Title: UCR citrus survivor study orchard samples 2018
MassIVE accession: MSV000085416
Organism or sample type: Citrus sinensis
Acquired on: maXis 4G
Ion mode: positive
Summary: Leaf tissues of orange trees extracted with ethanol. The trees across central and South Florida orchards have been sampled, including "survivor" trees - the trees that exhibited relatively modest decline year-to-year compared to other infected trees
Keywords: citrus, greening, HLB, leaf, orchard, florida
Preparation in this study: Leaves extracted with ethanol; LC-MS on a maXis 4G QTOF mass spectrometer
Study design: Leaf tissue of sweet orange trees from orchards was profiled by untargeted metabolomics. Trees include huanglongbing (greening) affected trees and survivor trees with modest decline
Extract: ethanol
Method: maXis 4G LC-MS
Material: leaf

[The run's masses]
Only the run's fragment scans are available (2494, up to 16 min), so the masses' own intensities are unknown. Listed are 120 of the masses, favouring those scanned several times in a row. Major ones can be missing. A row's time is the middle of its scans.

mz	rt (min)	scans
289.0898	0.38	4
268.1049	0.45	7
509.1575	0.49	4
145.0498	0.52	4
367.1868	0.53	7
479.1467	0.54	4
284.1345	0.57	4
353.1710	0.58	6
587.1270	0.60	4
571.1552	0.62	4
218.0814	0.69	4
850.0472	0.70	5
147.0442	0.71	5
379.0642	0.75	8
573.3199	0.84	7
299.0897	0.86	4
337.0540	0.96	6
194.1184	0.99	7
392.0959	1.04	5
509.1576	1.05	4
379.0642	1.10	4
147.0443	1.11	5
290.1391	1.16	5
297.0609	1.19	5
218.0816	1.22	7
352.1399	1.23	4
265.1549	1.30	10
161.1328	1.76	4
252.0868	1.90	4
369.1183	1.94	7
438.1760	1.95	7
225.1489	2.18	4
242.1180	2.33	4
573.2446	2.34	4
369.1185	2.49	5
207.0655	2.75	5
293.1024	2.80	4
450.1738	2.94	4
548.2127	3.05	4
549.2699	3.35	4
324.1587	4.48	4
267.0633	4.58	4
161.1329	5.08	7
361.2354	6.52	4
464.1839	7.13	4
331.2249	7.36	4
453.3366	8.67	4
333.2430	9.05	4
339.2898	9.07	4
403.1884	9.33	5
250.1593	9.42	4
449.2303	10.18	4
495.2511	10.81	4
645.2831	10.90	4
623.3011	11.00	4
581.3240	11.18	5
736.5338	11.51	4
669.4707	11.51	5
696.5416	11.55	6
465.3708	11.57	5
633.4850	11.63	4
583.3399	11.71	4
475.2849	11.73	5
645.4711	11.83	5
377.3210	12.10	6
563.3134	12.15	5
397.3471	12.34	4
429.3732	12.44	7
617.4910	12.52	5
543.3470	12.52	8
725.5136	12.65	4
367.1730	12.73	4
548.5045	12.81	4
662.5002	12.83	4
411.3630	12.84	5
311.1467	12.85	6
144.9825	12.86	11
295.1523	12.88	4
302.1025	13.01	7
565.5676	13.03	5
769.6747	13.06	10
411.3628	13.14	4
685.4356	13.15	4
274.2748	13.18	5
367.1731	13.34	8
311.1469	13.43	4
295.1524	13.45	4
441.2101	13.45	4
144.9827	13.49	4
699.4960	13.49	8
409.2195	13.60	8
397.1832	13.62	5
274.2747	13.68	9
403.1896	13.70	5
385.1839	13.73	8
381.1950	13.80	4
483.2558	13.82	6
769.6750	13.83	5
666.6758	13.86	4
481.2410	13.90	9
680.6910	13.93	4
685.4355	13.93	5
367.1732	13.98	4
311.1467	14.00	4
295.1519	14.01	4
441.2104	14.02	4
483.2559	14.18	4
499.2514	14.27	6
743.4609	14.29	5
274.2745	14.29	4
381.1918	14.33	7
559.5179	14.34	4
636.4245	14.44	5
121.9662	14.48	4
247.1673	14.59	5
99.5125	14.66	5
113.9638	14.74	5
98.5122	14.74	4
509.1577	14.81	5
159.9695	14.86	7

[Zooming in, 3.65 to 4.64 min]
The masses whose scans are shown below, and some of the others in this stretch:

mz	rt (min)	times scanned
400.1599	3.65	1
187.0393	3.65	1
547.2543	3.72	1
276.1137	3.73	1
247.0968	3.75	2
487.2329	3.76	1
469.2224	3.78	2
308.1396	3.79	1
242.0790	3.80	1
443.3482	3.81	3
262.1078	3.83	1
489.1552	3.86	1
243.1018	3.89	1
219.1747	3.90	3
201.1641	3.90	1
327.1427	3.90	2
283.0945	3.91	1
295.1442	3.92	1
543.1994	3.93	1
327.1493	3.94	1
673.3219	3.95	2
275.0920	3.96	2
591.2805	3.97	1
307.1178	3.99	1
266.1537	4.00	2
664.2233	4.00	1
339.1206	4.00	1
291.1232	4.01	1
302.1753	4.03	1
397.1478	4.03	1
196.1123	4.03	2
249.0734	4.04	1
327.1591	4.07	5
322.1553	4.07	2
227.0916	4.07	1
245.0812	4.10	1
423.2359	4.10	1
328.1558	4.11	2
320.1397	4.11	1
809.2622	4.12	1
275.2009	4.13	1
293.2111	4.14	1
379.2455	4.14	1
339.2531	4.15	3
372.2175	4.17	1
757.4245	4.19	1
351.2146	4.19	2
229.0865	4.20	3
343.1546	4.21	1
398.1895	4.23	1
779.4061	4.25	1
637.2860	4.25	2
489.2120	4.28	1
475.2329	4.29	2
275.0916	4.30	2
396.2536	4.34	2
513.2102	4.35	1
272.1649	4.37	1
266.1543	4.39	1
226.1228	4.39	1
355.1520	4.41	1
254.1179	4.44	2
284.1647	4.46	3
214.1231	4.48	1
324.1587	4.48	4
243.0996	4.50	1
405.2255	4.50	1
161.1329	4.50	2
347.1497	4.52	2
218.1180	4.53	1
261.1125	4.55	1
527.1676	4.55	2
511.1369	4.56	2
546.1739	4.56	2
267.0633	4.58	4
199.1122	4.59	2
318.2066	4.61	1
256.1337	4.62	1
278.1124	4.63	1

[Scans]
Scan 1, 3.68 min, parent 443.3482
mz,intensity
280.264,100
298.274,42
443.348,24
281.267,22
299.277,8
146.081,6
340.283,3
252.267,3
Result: Likely formula C24H46N2O5 ([M+H]+, ion C24H47N2O5+). Confidence 0.99. Likely class: Organooxygen compounds.
Possible structures for C24H46N2O5 [M+H]+ (probability):
- CCC1CCCC(C)CCC(OC2OC(C)C(O)C(N)C2O)C(CC)CCCNC1=O (0.46)
- CCC1CCCC(CC)C(=O)NCCCC(C)C(OC2OC(C)C(O)C(N)C2O)CC1 (0.13)
- CCC1CCCC(C)C(=O)NCCCC(CC)C(OC2OC(C)C(O)C(N)C2O)CC1 (0.06)
- other (0.35)
Peaks:
- m/z 146.081 C6H12NO3+
- m/z 280.264 C18H34NO+
- m/z 298.274 C18H36NO2+
- m/z 443.348 precursor

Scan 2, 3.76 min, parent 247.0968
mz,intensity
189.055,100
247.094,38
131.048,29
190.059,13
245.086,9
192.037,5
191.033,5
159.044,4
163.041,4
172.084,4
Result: Composition C14H15O4+; not identified further. This ion alone may not settle the call. Confidence 0.91.
Peaks:
- m/z 131.048 C9H7O+
- m/z 159.044 C10H7O2+ (loss of C4H8O2)
- m/z 189.055 C11H9O3+ (loss of C3H6O)
- m/z 191.033 C10H7O4+ (loss of C4H8)
- m/z 247.094 precursor

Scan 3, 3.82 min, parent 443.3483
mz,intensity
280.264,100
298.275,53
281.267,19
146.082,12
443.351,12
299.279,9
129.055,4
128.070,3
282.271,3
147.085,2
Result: Likely formula C24H46N2O5 ([M+H]+, ion C24H47N2O5+). Confidence 0.99. Likely class: Organooxygen compounds.
Possible structures for C24H46N2O5 [M+H]+ (probability):
- CCC1CCCC(C)CCC(OC2OC(C)C(O)C(N)C2O)C(CC)CCCNC1=O (0.46)
- CCC1CCCC(CC)C(=O)NCCCC(C)C(OC2OC(C)C(O)C(N)C2O)CC1 (0.13)
- CCC1CCCC(C)C(=O)NCCCC(CC)C(OC2OC(C)C(O)C(N)C2O)CC1 (0.06)
- other (0.35)
Peaks:
- m/z 146.082 C6H12NO3+
- m/z 280.264 C18H34NO+
- m/z 298.275 C18H36NO2+
- m/z 443.351 precursor

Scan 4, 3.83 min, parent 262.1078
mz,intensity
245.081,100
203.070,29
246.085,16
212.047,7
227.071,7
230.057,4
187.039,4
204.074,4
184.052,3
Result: Composition C14H16NO4+; not identified further. Confidence 1.00.
Peaks:
- m/z 187.039 C11H7O3+ (loss of C3H9NO)
- m/z 203.070 C12H11O3+ (loss of C2H5NO)
- m/z 227.071 C14H11O3+ (loss of H2O + NH3)
- m/z 245.081 C14H13O4+ (loss of NH3)

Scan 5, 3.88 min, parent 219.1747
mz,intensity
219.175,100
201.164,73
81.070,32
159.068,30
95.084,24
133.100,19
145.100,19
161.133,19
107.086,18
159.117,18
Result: Composition C15H23O+; not identified further. Confidence 1.00.
Possible structures for C15H24O2 [M+H-H2O]+ (probability):
- CC(C)=CCCC(C)C12C=CC(C)(CC1)OO2 (0.19)
- other (0.81)
Peaks:
- m/z 81.070 C6H9+
- m/z 107.086 C8H11+
- m/z 159.117 C12H15+ (loss of C3H8O)
- m/z 161.133 C12H17+ (loss of C3H6O)
- m/z 201.164 C15H21+ (loss of H2O)
- m/z 219.175 precursor

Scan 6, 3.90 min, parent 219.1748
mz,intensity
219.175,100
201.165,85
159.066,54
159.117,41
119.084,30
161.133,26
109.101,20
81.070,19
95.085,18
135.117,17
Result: Composition C15H23O+; not identified further. Confidence 1.00.
Peaks:
- m/z 81.070 C6H9+
- m/z 95.085 C7H11+
- m/z 109.101 C8H13+
- m/z 135.117 C10H15+ (loss of C5H8O)
- m/z 159.117 C12H15+ (loss of C3H8O)
- m/z 161.133 C12H17+ (loss of C3H6O)
- m/z 201.165 C15H21+ (loss of H2O)
- m/z 219.175 precursor

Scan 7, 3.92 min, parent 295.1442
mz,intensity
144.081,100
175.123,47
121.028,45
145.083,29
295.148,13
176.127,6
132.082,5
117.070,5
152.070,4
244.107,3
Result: Likely formula C18H18N2O2 ([M+H]+, ion C18H19N2O2+). Confidence 0.97.
Possible structures for C18H18N2O2 [M+H]+ (probability):
- CN(CCc1c[nH]c2ccccc12)C(=O)c1ccccc1O (in silico) (0.16)
- other (0.84)
Peaks:
- m/z 117.070 C9H9+
- m/z 121.028 C7H5O2+
- m/z 132.082 C9H10N+
- m/z 144.081 C10H10N+
- m/z 152.070 C8H10NO2+
- m/z 175.123 C11H15N2+

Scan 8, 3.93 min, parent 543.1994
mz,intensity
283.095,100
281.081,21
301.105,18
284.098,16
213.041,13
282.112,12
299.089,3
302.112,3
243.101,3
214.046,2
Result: Composition C30H32NaO8+; not identified further. Confidence 0.94.
Peaks:
- m/z 281.081 C17H13O4+
- m/z 283.095 C15H16NaO4+
- m/z 301.105 C15H18NaO5+

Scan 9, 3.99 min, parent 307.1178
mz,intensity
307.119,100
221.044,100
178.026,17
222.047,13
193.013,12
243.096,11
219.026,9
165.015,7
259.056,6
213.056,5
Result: Likely formula C16H18O6 ([M+H]+, ion C16H19O6+). Confidence 0.82.
Peaks:
- m/z 178.026 C9H6O4+•
- m/z 193.013 C9H5O5+
- m/z 221.044 C11H9O5+ (loss of C5H10O)
- m/z 307.119 precursor

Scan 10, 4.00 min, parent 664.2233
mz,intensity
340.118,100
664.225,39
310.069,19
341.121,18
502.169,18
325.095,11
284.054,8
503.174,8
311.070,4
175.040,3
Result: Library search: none. No confident formula. Precursor loses C6H10O5 to 502.169, C12H20O10 to 340.118.

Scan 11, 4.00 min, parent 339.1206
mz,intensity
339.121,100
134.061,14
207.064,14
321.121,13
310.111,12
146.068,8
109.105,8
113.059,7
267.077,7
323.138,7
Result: Best ion formula, uncertain: C18H20NaO5+.

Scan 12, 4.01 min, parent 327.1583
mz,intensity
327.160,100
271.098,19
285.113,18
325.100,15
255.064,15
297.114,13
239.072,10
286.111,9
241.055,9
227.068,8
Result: Composition C20H23O4+; not identified further. A better scan would help confirm this.

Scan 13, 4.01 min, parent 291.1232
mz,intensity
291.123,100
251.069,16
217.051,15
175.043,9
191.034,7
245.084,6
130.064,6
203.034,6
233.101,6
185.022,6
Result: Best ion formula, uncertain: C16H19O5+.

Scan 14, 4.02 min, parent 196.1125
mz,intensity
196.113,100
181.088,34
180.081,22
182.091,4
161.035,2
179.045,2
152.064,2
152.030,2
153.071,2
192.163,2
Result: Likely formula C14H13N ([M+H]+, ion C14H14N+). A better scan would help confirm this. Confidence 0.76.
Peaks:
- m/z 180.081 C13H10N+ (loss of CH4)
- m/z 181.088 C13H11N+•
- m/z 196.113 precursor

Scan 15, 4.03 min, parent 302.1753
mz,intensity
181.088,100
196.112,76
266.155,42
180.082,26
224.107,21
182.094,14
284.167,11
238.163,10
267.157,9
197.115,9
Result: Likely formula C18H23NO3 ([M+H]+, ion C18H24NO3+). Confidence 0.81.
Peaks:
- m/z 181.088 C13H11N+•
- m/z 196.112 C14H14N+
- m/z 224.107 C15H14NO+
- m/z 266.155 C18H20NO+ (loss of 2 H2O)

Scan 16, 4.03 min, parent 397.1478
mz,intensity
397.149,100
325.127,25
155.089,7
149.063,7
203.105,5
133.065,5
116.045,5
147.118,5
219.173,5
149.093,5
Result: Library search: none. No confident formula. Fragments with one fitting formula: 149.093 C5H13N2O3+.

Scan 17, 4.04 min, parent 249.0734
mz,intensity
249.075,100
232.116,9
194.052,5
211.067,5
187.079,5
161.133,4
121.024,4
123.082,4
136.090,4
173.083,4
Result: Best ion formula, uncertain: C11H14NaO5+. A better scan would help confirm this.

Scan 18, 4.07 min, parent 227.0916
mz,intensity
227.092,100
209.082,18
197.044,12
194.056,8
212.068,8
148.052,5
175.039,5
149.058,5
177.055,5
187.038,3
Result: Likely formula C11H14O5 ([M+H]+, ion C11H15O5+). Confidence 0.98. Likely class: Organooxygen compounds.
Peaks:
- m/z 148.052 C9H8O2+•
- m/z 175.039 C10H7O3+
- m/z 177.055 C10H9O3+
- m/z 197.044 C9H9O5+ (loss of C2H6)
- m/z 209.082 C11H13O4+ (loss of H2O)
- m/z 212.068 C10H12O5+•
- m/z 227.092 precursor

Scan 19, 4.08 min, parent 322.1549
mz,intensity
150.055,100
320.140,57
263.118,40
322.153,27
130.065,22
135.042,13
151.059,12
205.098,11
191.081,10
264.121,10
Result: Likely formula C19H19N3O2 ([M+H]+, ion C19H20N3O2+). Confidence 0.92.
Peaks:
- m/z 130.065 C9H8N+
- m/z 135.042 C6H5N3O+•
- m/z 150.055 C8H8NO2+
- m/z 191.081 C10H11N2O2+
- m/z 205.098 C11H13N2O2+
- m/z 263.118 C17H15N2O+ (loss of C2H5NO)
- m/z 322.153 precursor

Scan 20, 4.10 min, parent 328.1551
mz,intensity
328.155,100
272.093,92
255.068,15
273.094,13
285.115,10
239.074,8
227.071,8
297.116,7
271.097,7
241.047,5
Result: Likely formula C19H21NO4 ([M+H]+, ion C19H22NO4+). A better scan would help confirm this. Confidence 0.76.
Peaks:
- m/z 227.071 C14H11O3+
- m/z 271.097 C16H15O4+ (loss of C3H7N)
- m/z 272.093 C15H14NO4+ (loss of C4H8)
- m/z 328.155 precursor

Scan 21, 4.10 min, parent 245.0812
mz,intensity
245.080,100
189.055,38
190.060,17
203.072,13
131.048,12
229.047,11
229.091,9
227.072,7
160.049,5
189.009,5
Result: Best ion formula, uncertain: C14H13O4+.

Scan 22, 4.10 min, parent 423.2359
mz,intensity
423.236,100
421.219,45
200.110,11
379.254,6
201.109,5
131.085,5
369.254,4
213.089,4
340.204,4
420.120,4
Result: Best ion formula, uncertain: C21H36NaO7+.

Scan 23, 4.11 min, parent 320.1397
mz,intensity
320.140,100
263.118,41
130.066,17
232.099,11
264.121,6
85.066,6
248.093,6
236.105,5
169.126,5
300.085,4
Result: Likely formula C19H17N3O2 ([M+H]+, ion C19H18N3O2+). Confidence 0.93.
Peaks:
- m/z 85.066 C5H9O+
- m/z 130.066 C9H8N+
- m/z 232.099 C16H12N2+•
- m/z 263.118 C17H15N2O+ (loss of C2H3NO)
- m/z 320.140 precursor

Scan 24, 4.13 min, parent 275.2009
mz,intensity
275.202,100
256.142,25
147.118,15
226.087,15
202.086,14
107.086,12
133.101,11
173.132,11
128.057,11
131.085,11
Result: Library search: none. No confident formula. Fragments with one fitting formula: 173.132 C13H17+, 107.086 C8H11+.

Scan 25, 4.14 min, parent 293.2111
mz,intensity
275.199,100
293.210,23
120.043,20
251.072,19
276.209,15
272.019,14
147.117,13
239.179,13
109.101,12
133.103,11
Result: Best ion formula, uncertain: C18H29O3+.

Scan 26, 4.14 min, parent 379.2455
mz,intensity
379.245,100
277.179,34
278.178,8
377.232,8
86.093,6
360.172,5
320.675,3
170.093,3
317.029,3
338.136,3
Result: Best ion formula, uncertain: C20H36NaO5+. Confidence 0.69.
Peaks:
- m/z 277.179 C17H25O3+
- m/z 379.245 precursor

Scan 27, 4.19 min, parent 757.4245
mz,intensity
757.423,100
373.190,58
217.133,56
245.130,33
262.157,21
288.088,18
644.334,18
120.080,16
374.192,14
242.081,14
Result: Likely formula C37H56N8O9 ([M+H]+, ion C37H57N8O9+). A better scan would help confirm this. Confidence 0.78.
Peaks:
- m/z 120.080 C8H10N+
- m/z 217.133 C13H17N2O+
- m/z 242.081 C14H12NO3+
- m/z 262.157 C16H22O3+•
- m/z 373.190 C24H25N2O2+
- m/z 644.334 C35H44N6O6+•
- m/z 757.423 precursor

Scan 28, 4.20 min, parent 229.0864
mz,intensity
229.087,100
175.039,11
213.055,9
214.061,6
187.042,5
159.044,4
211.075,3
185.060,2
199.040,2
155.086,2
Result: Likely formula C14H12O3 ([M+H]+, ion C14H13O3+). Confidence 0.95.
Possible structures for C14H12O3 [M+H]+ (probability):
- Seselin, CC1(C)C=Cc2c(ccc3ccc(=O)oc23)O1 (0.19)
- Xanthyletin, CC1(C)C=Cc2cc3ccc(=O)oc3cc2O1 (0.11)
- other (0.70)
Peaks:
- m/z 155.086 C12H11+ (loss of C2H2O3)
- m/z 159.044 C10H7O2+ (loss of C4H6O)
- m/z 175.039 C10H7O3+ (loss of C4H6)
- m/z 185.060 C12H9O2+ (loss of C2H4O)
- m/z 211.075 C14H11O2+ (loss of H2O)
- m/z 213.055 C13H9O3+ (loss of CH4)
- m/z 229.087 precursor

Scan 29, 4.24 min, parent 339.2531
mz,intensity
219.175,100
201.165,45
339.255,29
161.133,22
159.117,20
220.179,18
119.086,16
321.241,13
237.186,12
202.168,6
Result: Likely formula C20H34O4 ([M+H]+, ion C20H35O4+). Confidence 0.92.
Peaks:
- m/z 119.086 C9H11+
- m/z 159.117 C12H15+
- m/z 161.133 C12H17+
- m/z 219.175 C15H23O+
- m/z 339.255 precursor

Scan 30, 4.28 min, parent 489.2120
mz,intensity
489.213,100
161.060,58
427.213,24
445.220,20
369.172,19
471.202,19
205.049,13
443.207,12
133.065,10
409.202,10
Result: Likely formula C26H32O9 ([M+H]+, ion C26H33O9+). Confidence 0.96.
Peaks:
- m/z 133.065 C9H9O+
- m/z 161.060 C10H9O2+
- m/z 205.049 C11H9O4+
- m/z 409.202 C25H29O5+ (loss of CH4O4)
- m/z 427.213 C25H31O6+ (loss of CH2O3)
- m/z 443.207 C25H31O7+ (loss of CH2O2)
- m/z 471.202 C26H31O8+ (loss of H2O)
- m/z 489.213 precursor

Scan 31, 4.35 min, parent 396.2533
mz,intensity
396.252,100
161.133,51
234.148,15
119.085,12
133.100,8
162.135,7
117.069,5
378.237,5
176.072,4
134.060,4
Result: Composition C25H34NO3+; not identified further. Confidence 0.91.
Peaks:
- m/z 117.069 C9H9+
- m/z 119.085 C9H11+
- m/z 134.060 C8H8NO+
- m/z 161.133 C12H17+
- m/z 396.252 precursor

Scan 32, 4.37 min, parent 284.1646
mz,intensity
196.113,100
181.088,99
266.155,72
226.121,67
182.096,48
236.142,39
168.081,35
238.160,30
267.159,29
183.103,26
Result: Composition C18H22NO2+; not identified further. Confidence 1.00.
Peaks:
- m/z 168.081 C12H10N+
- m/z 181.088 C13H11N+•
- m/z 182.096 C13H12N+
- m/z 196.113 C14H14N+ (loss of C4H8O2)
- m/z 238.160 C17H20N+ (loss of CH2O2)
- m/z 266.155 C18H20NO+ (loss of H2O)

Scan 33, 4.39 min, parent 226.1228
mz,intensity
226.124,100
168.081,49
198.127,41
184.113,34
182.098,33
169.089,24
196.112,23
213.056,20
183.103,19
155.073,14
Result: Composition C15H16NO+; not identified further. Confidence 0.99.
Peaks:
- m/z 155.073 C11H9N+•
- m/z 168.081 C12H10N+ (loss of C3H6O)
- m/z 169.089 C12H11N+•
- m/z 184.113 C13H14N+ (loss of C2H2O)
- m/z 196.112 C14H14N+ (loss of CH2O)
- m/z 198.127 C14H16N+ (loss of CO)
- m/z 226.124 precursor

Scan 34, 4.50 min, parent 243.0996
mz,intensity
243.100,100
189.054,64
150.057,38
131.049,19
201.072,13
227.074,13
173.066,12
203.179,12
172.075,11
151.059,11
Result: Best ion formula, uncertain: C13H16NaO3+.

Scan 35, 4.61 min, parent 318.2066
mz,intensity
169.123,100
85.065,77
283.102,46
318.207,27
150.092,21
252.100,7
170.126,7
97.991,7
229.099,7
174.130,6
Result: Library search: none. No confident formula. Fragments with one fitting formula: 169.123 C10H17O2+, 150.092 C9H12NO+, 85.065 C5H9O+.

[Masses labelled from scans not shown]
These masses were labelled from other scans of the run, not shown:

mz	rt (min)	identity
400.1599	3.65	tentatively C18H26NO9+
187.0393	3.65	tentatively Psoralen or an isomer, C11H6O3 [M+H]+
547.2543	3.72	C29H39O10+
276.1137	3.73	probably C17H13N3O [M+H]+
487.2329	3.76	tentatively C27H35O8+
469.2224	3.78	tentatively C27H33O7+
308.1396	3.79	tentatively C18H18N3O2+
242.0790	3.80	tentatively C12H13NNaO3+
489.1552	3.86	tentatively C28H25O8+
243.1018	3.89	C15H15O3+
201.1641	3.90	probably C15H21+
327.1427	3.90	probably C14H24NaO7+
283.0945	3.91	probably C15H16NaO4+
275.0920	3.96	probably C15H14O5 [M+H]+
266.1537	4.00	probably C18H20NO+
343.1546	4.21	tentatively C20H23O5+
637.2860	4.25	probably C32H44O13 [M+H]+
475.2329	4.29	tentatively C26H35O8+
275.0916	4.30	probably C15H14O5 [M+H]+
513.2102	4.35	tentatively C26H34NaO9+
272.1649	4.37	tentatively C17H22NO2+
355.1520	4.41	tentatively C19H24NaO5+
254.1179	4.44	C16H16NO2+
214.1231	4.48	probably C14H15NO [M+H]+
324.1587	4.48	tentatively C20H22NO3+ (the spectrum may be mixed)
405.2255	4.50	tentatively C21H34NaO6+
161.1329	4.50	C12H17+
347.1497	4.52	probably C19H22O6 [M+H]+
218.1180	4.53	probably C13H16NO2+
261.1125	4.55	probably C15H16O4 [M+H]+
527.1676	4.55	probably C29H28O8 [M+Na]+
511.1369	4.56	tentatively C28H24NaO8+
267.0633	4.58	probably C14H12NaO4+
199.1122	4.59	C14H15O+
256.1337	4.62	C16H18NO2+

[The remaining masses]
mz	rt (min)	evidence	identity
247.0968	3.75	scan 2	probably C14H15O4+
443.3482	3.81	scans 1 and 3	probably C24H46N2O5 [M+H]+
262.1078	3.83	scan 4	C14H16NO4+
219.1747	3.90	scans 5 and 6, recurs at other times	C15H23O+ (perhaps background, or a peak's tail)
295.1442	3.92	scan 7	probably C18H18N2O2 [M+H]+
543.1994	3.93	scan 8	C30H32NaO8+
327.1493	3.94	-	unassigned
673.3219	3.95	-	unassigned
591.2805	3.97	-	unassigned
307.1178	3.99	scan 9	probably C16H18O6 [M+H]+
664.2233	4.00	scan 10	unassigned
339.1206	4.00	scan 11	tentatively C18H20NaO5+
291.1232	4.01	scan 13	tentatively C16H19O5+
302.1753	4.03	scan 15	probably C18H23NO3 [M+H]+
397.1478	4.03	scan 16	unassigned
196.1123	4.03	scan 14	probably C14H13N [M+H]+
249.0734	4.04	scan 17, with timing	probably [M+Na]+ of the molecule that gives 227.0916 (C11H14O5)
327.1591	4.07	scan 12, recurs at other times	probably C20H23O4+ (perhaps background, or a peak's tail)
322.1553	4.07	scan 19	probably C19H19N3O2 [M+H]+
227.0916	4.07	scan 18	probably C11H14O5 [M+H]+
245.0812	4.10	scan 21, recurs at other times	tentatively C14H13O4+ (perhaps background, or a peak's tail)
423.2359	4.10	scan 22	tentatively C21H36NaO7+
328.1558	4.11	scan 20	probably C19H21NO4 [M+H]+
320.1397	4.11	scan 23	probably C19H17N3O2 [M+H]+
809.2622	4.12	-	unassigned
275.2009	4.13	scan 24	unassigned
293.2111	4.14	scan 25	tentatively C18H29O3+
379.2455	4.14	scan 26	tentatively C20H36NaO5+
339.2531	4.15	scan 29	probably C20H34O4 [M+H]+
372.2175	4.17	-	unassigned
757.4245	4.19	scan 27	probably C37H56N8O9 [M+H]+
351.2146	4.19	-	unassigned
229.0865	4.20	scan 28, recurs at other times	probably C14H12O3 [M+H]+ (perhaps background, or a peak's tail)
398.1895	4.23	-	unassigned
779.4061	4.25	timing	probably [M+Na]+ of the molecule that gives 757.4245 (C37H56N8O9)
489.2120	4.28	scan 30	probably C26H32O9 [M+H]+
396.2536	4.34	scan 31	C25H34NO3+
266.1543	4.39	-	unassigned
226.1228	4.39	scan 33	C15H16NO+
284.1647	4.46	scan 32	C18H22NO2+
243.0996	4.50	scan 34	tentatively C13H16NaO3+
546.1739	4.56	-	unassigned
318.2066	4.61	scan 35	unassigned
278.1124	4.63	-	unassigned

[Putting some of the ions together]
- At 4.07 min, 2 masses probably come from one molecule, C11H14O5: 227.0916 [M+H]+ and 249.0734 [M+Na]+.
- At 4.19 min, 2 masses probably come from one molecule, C37H56N8O9: 757.4245 [M+H]+ and 779.4061 [M+Na]+.